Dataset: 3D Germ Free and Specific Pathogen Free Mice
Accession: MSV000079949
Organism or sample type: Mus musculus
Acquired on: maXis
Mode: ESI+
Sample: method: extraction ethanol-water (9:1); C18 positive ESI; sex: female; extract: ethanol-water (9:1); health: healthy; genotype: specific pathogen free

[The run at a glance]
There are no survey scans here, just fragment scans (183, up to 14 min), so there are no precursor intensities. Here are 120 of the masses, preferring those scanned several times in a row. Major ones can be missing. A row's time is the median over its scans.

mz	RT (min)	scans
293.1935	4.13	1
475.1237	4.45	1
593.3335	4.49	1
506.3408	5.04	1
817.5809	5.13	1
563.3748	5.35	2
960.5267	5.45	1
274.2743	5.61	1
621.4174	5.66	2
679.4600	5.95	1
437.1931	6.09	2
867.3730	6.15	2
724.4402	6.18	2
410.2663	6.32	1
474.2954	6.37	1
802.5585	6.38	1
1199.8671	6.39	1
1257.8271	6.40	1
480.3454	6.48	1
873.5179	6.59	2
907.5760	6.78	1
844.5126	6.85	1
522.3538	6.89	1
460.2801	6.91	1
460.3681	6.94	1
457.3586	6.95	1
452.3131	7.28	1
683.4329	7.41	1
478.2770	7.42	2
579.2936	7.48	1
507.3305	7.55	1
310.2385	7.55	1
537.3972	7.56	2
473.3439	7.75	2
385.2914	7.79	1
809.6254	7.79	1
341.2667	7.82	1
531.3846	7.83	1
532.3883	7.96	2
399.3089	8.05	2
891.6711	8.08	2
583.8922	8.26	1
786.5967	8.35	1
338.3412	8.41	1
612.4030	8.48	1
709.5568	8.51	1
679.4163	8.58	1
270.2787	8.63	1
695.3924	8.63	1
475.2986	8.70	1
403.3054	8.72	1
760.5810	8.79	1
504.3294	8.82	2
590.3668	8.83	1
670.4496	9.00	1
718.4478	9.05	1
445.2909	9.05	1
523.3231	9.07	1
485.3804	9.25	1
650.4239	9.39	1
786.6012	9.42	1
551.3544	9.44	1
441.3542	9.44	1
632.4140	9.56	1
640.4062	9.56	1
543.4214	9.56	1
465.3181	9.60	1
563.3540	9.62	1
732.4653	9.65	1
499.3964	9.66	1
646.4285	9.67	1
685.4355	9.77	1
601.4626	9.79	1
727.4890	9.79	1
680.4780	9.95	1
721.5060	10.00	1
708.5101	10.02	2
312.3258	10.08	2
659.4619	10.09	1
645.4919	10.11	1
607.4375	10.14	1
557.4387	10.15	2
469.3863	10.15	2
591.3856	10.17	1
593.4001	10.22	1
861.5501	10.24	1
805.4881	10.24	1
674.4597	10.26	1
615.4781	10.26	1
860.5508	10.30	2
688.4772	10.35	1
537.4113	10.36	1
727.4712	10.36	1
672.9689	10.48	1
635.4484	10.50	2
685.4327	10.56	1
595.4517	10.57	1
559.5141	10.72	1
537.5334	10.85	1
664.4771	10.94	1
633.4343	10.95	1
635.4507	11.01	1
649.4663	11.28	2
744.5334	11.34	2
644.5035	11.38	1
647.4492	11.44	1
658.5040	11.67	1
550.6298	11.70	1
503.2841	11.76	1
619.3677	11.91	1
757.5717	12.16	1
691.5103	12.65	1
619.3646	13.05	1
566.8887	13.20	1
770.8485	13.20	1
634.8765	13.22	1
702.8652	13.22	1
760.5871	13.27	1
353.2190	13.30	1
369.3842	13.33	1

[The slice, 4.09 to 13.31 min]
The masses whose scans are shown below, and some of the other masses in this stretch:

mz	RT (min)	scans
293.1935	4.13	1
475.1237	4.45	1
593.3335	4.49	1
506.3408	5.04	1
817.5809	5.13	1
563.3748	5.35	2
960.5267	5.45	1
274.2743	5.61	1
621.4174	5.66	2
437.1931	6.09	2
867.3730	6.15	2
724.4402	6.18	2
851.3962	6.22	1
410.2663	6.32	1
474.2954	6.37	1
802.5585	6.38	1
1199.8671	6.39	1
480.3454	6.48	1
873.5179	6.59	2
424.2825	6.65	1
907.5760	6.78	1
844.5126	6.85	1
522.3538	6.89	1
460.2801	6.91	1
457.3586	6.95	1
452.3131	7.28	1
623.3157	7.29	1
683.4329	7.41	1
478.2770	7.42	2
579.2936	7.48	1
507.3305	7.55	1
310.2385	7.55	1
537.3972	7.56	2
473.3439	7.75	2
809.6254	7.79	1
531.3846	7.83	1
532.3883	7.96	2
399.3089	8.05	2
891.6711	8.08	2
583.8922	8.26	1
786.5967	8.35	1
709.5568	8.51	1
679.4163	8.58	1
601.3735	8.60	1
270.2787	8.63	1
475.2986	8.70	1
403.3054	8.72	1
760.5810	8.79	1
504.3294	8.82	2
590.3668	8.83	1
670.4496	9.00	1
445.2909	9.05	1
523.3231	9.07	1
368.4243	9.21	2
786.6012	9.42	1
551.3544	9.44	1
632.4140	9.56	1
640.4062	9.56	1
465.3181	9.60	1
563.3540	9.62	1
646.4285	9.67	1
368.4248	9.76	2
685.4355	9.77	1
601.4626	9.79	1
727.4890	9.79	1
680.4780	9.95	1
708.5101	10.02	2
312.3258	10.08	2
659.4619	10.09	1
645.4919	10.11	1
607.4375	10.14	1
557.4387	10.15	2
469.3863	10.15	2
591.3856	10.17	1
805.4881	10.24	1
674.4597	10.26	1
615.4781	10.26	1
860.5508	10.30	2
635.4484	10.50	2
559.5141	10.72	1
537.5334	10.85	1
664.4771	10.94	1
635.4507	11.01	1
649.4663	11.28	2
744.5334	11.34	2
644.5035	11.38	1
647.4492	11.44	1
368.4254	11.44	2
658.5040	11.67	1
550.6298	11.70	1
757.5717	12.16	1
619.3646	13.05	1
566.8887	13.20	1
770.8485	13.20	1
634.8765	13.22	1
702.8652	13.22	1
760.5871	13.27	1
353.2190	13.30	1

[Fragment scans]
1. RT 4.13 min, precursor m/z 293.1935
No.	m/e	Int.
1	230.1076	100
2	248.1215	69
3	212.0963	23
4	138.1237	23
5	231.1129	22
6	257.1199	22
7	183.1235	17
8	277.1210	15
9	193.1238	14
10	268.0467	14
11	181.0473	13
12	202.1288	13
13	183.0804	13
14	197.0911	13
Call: No annotation.

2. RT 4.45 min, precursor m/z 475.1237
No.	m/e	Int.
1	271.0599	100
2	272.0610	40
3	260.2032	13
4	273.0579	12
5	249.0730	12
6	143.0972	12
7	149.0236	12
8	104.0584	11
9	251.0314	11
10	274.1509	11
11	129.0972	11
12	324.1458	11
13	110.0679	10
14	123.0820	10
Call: Not annotated.

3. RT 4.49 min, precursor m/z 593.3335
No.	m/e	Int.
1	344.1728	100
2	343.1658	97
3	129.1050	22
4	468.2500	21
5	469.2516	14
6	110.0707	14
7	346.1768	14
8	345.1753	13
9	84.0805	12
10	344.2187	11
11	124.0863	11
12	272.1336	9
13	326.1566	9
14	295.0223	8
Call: Ion C33H45N4O6+, likely [M+H]+ of C33H44N4O6; structure open. A better scan would help confirm this. Estimated probability 0.81.
Peaks:
  468.2500 C26H34N3O5+ (loss of C7H11NO)
  344.2187 C16H30N3O5+
  344.1728 C19H24N2O4+•
  343.1658 C19H23N2O4+
  124.0863 C6H10N3+
  110.0707 C5H8N3+
  84.0805 C5H10N+
Ranked candidates for C33H44N4O6 [M+H]+:
  CCC1=C(C)C(=O)NC1CC1=NC(=Cc2[nH]c(CC3NC(=O)C(CC)C3C)c(C)c2CCC(=O)O)C(CCC(=O)O)=C1C (in silico) (10%)
  CCC=C(C)C(Cc1[nH]c(C=C2N=C(CC3NC(=O)C(C)=C3CC)C(C)=C2CCC(=O)O)c(CCC(=O)O)c1C)NC=O (3%)
  not listed (87%)

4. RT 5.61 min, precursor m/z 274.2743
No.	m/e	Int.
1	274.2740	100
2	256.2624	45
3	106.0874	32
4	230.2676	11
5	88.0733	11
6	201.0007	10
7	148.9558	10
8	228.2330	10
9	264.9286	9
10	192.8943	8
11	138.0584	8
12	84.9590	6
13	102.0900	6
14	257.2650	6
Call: Ion C16H36NO2+, likely [M+H]+ of C16H35NO2; structure open.

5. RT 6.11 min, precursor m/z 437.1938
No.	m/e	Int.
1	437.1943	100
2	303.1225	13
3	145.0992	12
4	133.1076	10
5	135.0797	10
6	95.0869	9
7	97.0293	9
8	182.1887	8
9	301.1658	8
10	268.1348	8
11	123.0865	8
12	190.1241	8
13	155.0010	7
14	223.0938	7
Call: Best ion formula, uncertain: C24H30NaO6+. A better scan would help confirm this.

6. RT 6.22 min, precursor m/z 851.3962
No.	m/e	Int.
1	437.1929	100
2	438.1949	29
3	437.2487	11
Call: Best ion formula, uncertain: C48H60NaO12+. A better scan would help confirm this. Estimated probability 0.77.
Peaks:
  437.1929 C24H30NaO6+

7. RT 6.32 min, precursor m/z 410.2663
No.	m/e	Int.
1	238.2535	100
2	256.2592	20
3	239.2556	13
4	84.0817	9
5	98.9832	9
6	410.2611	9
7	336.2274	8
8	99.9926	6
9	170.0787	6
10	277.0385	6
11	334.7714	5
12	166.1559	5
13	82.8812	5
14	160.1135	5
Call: Likely the lipid LPE O-14:1 (C19H40NO6P, [M+H]+). Estimated probability 0.74.
Peaks:
  238.2535 C16H32N+ (loss of C3H9O6P)
  98.9832 H4O4P+
  84.0817 C5H10N+

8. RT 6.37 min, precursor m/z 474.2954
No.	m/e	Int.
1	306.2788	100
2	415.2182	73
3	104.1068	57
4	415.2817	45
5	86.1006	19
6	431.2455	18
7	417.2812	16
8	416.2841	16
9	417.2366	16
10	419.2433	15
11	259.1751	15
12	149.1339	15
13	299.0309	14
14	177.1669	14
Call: Tentatively the lipid LPC O-14:1 (C22H46NO6P, [M+Na]+).

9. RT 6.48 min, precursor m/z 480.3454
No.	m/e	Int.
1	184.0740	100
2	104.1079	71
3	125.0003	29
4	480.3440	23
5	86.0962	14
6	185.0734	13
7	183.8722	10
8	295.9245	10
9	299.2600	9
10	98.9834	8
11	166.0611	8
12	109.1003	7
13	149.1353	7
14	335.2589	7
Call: Tentatively the lipid LPC O-16:1 (C24H50NO6P, [M+H]+). Estimated probability 0.57.
Peaks:
  480.3440 C24H51NO6P+ precursor
  335.2589 C21H35O3+
  184.0740 C5H15NO4P+
  125.0003 C2H6O4P+
  109.1003 C8H13+
  104.1079 C5H14NO+
  98.9834 H4O4P+
  86.0962 C5H12N+

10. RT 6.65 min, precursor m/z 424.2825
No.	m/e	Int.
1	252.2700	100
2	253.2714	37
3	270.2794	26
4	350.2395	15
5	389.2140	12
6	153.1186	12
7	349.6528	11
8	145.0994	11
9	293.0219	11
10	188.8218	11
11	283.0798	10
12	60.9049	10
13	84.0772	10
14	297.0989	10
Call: Best ion formula, uncertain: C20H43NO6P+.

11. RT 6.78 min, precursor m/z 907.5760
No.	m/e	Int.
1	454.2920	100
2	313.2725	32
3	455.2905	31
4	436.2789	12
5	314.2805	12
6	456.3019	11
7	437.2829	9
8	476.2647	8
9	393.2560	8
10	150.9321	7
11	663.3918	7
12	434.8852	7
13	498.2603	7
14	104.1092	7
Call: Best ion formula, uncertain: C42H89N2O14P2+. Estimated probability 0.79.
Peaks:
  454.2920 C21H45NO7P+
  313.2725 C19H37O3+

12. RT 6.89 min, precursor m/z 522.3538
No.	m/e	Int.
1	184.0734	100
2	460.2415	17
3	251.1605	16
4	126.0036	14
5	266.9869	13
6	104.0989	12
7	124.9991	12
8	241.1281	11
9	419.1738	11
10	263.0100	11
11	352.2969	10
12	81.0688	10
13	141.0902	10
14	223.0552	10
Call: Best ion formula, uncertain: C26H53NO7P+. Estimated probability 0.86. Class: Glycerophospholipids.
Peaks:
  352.2969 C18H43NO3P+ (loss of C8H10O4)
  184.0734 C5H15NO4P+
  141.0902 C8H13O2+
  124.9991 C2H6O4P+

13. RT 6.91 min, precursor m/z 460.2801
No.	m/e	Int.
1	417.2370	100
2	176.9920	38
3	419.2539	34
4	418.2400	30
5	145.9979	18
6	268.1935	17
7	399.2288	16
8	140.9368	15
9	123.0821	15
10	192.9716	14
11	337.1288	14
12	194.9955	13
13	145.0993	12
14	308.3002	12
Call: Tentatively the lipid LPE O-16:1 (C21H44NO6P, [M+Na]+). Estimated probability 0.64.
Peaks:
  417.2370 C19H39NaO6P+ (loss of C2H5N)
  399.2288 C19H37NaO5P+ (loss of C2H7NO)
  176.9920 C3H7NaO5P+
  145.9979 C2H6NNaO3P+

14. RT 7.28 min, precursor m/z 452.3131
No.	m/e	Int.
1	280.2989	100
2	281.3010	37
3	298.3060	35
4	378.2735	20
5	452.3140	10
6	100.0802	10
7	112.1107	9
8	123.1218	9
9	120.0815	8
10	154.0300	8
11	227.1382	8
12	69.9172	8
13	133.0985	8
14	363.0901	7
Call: Best ion formula, uncertain: C22H47NO6P+.

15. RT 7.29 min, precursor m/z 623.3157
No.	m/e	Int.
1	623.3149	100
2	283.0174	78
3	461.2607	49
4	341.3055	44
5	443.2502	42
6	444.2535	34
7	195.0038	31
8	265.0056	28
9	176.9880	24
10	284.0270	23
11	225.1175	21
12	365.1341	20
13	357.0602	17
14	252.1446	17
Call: Tentatively the lipid LPI 18:0 (C27H53O12P, [M+Na]+).

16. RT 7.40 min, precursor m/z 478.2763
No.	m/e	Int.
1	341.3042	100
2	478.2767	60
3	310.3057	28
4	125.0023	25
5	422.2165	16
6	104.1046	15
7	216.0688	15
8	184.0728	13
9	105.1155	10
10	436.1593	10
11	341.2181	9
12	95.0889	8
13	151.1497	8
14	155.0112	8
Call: Unknown.

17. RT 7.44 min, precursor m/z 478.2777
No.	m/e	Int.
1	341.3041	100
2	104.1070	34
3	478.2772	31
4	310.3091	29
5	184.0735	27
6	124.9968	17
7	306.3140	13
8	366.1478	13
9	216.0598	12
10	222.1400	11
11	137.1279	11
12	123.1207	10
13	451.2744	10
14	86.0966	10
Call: Best ion formula, uncertain: C22H36N7O5+. The call may need more than this one scan. Some main peaks are unassigned, so the spectrum may be mixed.

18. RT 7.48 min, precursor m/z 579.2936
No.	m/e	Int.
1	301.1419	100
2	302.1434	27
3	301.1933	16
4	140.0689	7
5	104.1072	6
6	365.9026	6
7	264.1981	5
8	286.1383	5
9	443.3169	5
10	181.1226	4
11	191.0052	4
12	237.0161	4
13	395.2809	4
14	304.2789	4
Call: Best ion formula, uncertain: C32H44NaO8+. A better scan would help confirm this. Estimated probability 0.81.
Peaks:
  443.3169 C28H43O4+ (loss of C4HNaO4)
  395.2809 C23H39O5+ (loss of C9H5NaO3)
  181.1226 C11H17O2+

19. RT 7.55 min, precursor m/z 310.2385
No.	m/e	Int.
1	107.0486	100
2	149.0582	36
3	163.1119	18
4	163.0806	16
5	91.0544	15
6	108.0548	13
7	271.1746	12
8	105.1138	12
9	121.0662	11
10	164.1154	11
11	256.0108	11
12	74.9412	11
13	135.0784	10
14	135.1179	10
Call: Composition C18H32NO3+; not identified further.

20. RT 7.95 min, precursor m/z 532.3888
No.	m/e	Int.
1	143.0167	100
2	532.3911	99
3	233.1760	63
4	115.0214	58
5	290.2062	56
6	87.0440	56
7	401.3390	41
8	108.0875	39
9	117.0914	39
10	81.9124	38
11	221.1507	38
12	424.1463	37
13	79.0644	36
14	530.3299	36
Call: By mass alone: 117.0914 C6H13O2+, 87.0440 C4H7O2+.

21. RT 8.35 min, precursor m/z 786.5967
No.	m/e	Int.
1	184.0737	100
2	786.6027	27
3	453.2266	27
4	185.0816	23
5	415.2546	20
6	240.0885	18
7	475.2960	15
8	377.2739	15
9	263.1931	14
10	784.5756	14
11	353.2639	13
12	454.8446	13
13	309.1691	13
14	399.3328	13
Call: Fragments are those of a phosphatidylcholine. Mass fits PC 36:2, C44H84NO8P, as [M+H]+.
Peaks:
  786.6027 C44H85NO8P+ precursor
  309.1691 C17H25O5+
  185.0816 C9H13O4+
  184.0737 C5H15NO4P+

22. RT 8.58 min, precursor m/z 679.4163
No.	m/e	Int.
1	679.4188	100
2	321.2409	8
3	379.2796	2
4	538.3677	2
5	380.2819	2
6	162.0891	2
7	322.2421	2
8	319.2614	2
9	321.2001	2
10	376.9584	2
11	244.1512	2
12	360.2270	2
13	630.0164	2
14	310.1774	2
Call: Best ion formula, uncertain: C39H60NaO8+. Another ion of the same compound would help confirm this.

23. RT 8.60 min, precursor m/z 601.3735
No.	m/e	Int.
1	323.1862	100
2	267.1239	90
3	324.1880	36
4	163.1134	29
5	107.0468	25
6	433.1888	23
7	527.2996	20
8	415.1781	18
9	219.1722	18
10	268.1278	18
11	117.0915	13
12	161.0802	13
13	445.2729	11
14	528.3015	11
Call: Ion C35H53O8+, likely [M+H]+ of C35H52O8; structure open. Estimated probability 0.75.
Peaks:
  527.2996 C31H43O7+ (loss of C4H10O)
  323.1862 C18H27O5+
  267.1239 C14H19O5+
  161.0802 C7H13O4+
  117.0915 C6H13O2+
Ranked candidates for C35H52O8 [M+H]+:
  CC(C)(C)c1cc(CCC(=O)OCC(CO)(CO)COC(=O)CCc2cc(C(C)(C)C)c(O)c(C(C)(C)C)c2)ccc1O (in silico) (12%)
  not listed (88%)

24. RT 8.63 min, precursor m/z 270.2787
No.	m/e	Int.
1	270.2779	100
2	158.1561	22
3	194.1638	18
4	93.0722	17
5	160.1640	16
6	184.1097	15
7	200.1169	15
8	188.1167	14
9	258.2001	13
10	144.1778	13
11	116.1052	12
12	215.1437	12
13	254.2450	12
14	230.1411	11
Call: Best ion formula, uncertain: C17H36NO+. Some main peaks are unassigned, so the spectrum may be mixed.

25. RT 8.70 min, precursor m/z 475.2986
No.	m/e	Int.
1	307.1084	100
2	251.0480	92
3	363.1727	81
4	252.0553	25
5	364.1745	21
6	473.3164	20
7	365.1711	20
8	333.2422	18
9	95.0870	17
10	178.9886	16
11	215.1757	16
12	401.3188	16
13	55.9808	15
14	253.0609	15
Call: Best ion formula, uncertain: C28H44O4P+.

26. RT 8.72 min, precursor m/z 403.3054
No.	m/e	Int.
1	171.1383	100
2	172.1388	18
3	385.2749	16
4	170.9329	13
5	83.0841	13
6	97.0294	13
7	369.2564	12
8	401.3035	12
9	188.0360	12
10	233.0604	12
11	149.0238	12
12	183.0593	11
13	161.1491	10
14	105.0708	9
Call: [M+H]+ of C22H42O6; a weak lead is Triethylene glycol bis(2-ethylhexanoate), CCCCC(CC)C(=O)OCCOCCOCCOC(=O)C(CC)CCCC or something close to it.

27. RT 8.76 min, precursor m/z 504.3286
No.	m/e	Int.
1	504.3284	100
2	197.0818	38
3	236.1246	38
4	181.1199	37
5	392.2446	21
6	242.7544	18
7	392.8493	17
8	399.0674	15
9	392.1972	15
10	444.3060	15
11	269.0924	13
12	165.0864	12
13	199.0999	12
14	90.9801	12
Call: Best ion formula, uncertain: C27H47NNaO6+. A better scan would help confirm this. Estimated probability 0.66.
Peaks:
  504.3284 C27H47NNaO6+ precursor
  444.3060 C25H43NNaO4+ (loss of C2H4O2)
  392.2446 C22H34NO5+
  236.1246 C11H19NNaO3+
  199.0999 C13H13NO+•
  197.0818 C10H13O4+
  181.1199 C9H18NaO2+

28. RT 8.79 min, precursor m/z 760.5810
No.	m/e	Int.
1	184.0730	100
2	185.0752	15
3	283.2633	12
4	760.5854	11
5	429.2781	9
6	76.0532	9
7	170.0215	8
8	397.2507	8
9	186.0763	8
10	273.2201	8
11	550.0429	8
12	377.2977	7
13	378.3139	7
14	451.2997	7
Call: Fragments are those of a phosphatidylcholine. Mass fits PC 34:1, C42H82NO8P, as [M+H]+. Sum composition; the individual chains are not resolved.
Peaks:
  760.5854 C42H83NO8P+ precursor
  429.2781 C23H42O5P+
  283.2633 C18H35O2+
  273.2201 C19H29O+
  184.0730 C5H15NO4P+
  170.0215 C3H9NO5P+

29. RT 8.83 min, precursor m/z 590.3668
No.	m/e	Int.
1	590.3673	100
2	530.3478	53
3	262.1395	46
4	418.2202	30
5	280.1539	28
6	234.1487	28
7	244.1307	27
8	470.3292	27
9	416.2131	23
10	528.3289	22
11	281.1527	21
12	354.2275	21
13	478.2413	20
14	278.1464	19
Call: Neutral losses: C2H4O2 to 530.3478.

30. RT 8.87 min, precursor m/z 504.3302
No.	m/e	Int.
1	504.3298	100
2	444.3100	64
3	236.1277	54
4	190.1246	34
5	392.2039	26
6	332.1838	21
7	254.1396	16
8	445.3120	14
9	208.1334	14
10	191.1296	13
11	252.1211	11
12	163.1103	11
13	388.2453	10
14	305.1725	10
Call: Best ion formula, uncertain: C27H47NNaO6+. Estimated probability 0.61.
Peaks:
  504.3298 C27H47NNaO6+ precursor
  392.2039 C19H31NNaO6+ (loss of C8H16)
  388.2453 C21H35NNaO4+ (loss of C6H12O2)
  332.1838 C17H27NNaO4+ (loss of C10H20O2)
  305.1725 C16H26NaO4+ (loss of C11H21NO2)
  254.1396 C13H20NO4+
  252.1211 C11H19NNaO4+
  236.1277 C13H18NO3+
  208.1334 C12H18NO2+
  163.1103 C9H16NaO+

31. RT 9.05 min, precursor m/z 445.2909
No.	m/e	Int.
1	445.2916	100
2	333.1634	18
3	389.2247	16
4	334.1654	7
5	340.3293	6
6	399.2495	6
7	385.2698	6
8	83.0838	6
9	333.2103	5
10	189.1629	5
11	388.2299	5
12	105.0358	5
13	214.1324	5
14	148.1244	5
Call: Best ion formula, uncertain: C25H42NaO5+. Another ion of the same compound would help confirm this.

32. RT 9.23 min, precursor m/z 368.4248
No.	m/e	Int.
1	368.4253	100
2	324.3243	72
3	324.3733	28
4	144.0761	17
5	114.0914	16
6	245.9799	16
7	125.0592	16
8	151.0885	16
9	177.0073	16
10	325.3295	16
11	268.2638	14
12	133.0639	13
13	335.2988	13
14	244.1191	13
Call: Best ion formula, uncertain: C25H54N+. Some main peaks are unassigned, so the spectrum may be mixed.

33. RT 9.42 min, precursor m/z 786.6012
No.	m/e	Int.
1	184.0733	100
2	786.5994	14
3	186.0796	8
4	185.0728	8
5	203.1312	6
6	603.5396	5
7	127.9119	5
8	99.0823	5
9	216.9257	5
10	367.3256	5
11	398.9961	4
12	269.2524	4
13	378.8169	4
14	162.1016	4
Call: phosphatidylcholine; PC 36:2; C44H84NO8P; [M+H]+. Only the total of carbons and double bonds is known.
Peaks:
  786.5994 C44H85NO8P+ precursor
  184.0733 C5H15NO4P+

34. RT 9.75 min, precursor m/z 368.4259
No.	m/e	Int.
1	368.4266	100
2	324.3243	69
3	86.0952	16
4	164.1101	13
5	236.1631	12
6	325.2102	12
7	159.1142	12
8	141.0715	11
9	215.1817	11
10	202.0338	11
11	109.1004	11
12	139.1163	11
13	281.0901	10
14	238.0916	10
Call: Best ion formula, uncertain: C25H54N+. A better scan would help confirm this. Some main peaks are unassigned, so the spectrum may be mixed.

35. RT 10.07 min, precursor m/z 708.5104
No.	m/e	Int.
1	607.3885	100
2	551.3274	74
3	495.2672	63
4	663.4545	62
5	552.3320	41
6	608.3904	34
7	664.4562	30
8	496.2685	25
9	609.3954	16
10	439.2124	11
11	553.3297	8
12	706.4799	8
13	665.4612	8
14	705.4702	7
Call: Best ion formula, uncertain: C49H67NNaO+. A better scan would help confirm this. Estimated probability 0.77.
Peaks:
  663.4545 C47H60NaO+ (loss of C2H7N)
  607.3885 C43H52NaO+ (loss of C6H15N)
  551.3274 C39H44NaO+ (loss of C10H23N)
  495.2672 C35H36NaO+

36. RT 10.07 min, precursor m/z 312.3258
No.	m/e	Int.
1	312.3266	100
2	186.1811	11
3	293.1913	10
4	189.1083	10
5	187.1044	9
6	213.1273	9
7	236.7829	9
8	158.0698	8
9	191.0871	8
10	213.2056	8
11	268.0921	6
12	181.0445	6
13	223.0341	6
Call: Best ion formula, uncertain: C20H42NO+. A better scan would help confirm this.

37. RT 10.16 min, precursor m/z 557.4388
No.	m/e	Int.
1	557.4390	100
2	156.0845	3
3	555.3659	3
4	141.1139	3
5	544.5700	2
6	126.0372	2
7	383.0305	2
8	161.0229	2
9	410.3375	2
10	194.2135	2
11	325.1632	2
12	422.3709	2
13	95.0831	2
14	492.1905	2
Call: Best ion formula, uncertain: C30H62NaO7+. Another ion of the same compound would help confirm this.

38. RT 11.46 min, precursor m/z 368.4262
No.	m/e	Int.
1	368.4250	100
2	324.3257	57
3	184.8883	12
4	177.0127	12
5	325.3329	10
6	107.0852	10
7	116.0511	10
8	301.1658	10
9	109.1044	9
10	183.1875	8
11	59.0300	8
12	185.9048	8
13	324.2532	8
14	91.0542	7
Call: Best ion formula, uncertain: C25H54N+. A better scan would help confirm this.

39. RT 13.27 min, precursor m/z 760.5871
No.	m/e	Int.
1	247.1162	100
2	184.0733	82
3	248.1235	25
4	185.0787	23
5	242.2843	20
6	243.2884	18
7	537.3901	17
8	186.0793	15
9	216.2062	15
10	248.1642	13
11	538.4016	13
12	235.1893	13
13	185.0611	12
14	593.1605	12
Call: [M+H]+ of PC 34:1, C42H82NO8P (rule-based lipid annotation).
Peaks:
  537.3901 C28H58O7P+
  248.1642 C15H22NO2+
  242.2843 C16H36N+
  235.1893 C12H27O4+
  184.0733 C5H15NO4P+

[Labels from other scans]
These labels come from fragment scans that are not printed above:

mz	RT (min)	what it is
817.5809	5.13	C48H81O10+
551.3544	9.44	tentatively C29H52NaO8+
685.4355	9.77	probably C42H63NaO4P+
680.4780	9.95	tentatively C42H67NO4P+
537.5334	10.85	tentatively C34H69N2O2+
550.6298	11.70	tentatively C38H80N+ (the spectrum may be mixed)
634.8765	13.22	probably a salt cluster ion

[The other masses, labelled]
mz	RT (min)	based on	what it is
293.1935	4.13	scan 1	unassigned
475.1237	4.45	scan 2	unassigned
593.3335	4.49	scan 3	probably C33H44N4O6 [M+H]+
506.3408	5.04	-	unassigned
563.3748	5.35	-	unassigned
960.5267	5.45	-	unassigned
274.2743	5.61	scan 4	probably C16H35NO2 [M+H]+
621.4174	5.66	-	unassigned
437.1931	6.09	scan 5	tentatively C24H30NaO6+
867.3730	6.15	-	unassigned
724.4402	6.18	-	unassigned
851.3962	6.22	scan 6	tentatively C48H60NaO12+
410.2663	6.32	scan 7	likely LPE O-14:1, C19H40NO6P [M+H]+
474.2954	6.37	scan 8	tentatively LPC O-14:1, C22H46NO6P [M+Na]+
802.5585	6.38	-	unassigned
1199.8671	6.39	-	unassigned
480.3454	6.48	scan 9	tentatively LPC O-16:1, C24H50NO6P [M+H]+
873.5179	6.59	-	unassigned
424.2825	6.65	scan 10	tentatively C20H43NO6P+
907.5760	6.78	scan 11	tentatively C42H89N2O14P2+
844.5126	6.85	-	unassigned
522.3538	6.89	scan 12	tentatively C26H53NO7P+
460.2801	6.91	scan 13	tentatively LPE O-16:1, C21H44NO6P [M+Na]+
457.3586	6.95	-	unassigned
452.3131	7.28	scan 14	tentatively C22H47NO6P+
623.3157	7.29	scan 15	tentatively LPI 18:0, C27H53O12P [M+Na]+
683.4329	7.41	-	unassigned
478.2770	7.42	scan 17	tentatively C22H36N7O5+ (the spectrum may be mixed)
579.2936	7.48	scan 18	tentatively C32H44NaO8+
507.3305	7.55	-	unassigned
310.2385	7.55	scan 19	probably C18H32NO3+
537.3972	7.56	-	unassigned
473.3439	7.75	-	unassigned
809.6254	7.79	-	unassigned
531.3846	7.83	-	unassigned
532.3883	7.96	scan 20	unassigned
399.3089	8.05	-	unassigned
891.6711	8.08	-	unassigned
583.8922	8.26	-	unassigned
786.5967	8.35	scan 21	PC 36:2, C44H84NO8P [M+H]+
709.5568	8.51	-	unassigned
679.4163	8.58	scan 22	tentatively C39H60NaO8+
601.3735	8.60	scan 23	probably C35H52O8 [M+H]+
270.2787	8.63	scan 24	tentatively C17H36NO+ (the spectrum may be mixed)
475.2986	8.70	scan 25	tentatively C28H44O4P+
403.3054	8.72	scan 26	tentatively Triethylene glycol bis(2-ethylhexanoate) or an isomer, C22H42O6 [M+H]+, usually a lab contaminant
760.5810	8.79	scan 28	PC 34:1, C42H82NO8P [M+H]+
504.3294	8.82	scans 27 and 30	tentatively C27H47NNaO6+
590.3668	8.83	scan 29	unassigned
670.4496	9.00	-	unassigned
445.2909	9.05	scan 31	tentatively C25H42NaO5+
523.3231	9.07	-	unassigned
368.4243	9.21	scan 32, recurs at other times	tentatively C25H54N+ (the spectrum may be mixed) (perhaps background, or a peak's tail)
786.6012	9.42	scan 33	PC 36:2, C44H84NO8P [M+H]+
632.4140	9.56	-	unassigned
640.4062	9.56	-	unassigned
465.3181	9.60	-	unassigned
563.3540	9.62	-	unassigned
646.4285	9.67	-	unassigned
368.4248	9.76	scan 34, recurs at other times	tentatively C25H54N+ (the spectrum may be mixed) (perhaps background, or a peak's tail)
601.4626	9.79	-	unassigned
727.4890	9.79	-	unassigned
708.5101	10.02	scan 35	tentatively C49H67NNaO+
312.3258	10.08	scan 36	tentatively C20H42NO+
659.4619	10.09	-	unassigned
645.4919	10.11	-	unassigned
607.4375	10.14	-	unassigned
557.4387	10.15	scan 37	tentatively C30H62NaO7+
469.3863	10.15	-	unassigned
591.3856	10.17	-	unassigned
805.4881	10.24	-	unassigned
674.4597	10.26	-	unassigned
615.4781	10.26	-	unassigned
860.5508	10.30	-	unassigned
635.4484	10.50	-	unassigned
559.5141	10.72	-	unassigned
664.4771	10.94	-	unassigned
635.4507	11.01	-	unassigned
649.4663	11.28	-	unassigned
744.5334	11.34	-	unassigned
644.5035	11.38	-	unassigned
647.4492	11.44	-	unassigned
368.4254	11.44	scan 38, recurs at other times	tentatively C25H54N+ (perhaps background, or a peak's tail)
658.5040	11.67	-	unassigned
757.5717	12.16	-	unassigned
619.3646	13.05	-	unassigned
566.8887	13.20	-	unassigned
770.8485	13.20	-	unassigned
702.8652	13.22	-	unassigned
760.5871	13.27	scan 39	PC 34:1, C42H82NO8P [M+H]+
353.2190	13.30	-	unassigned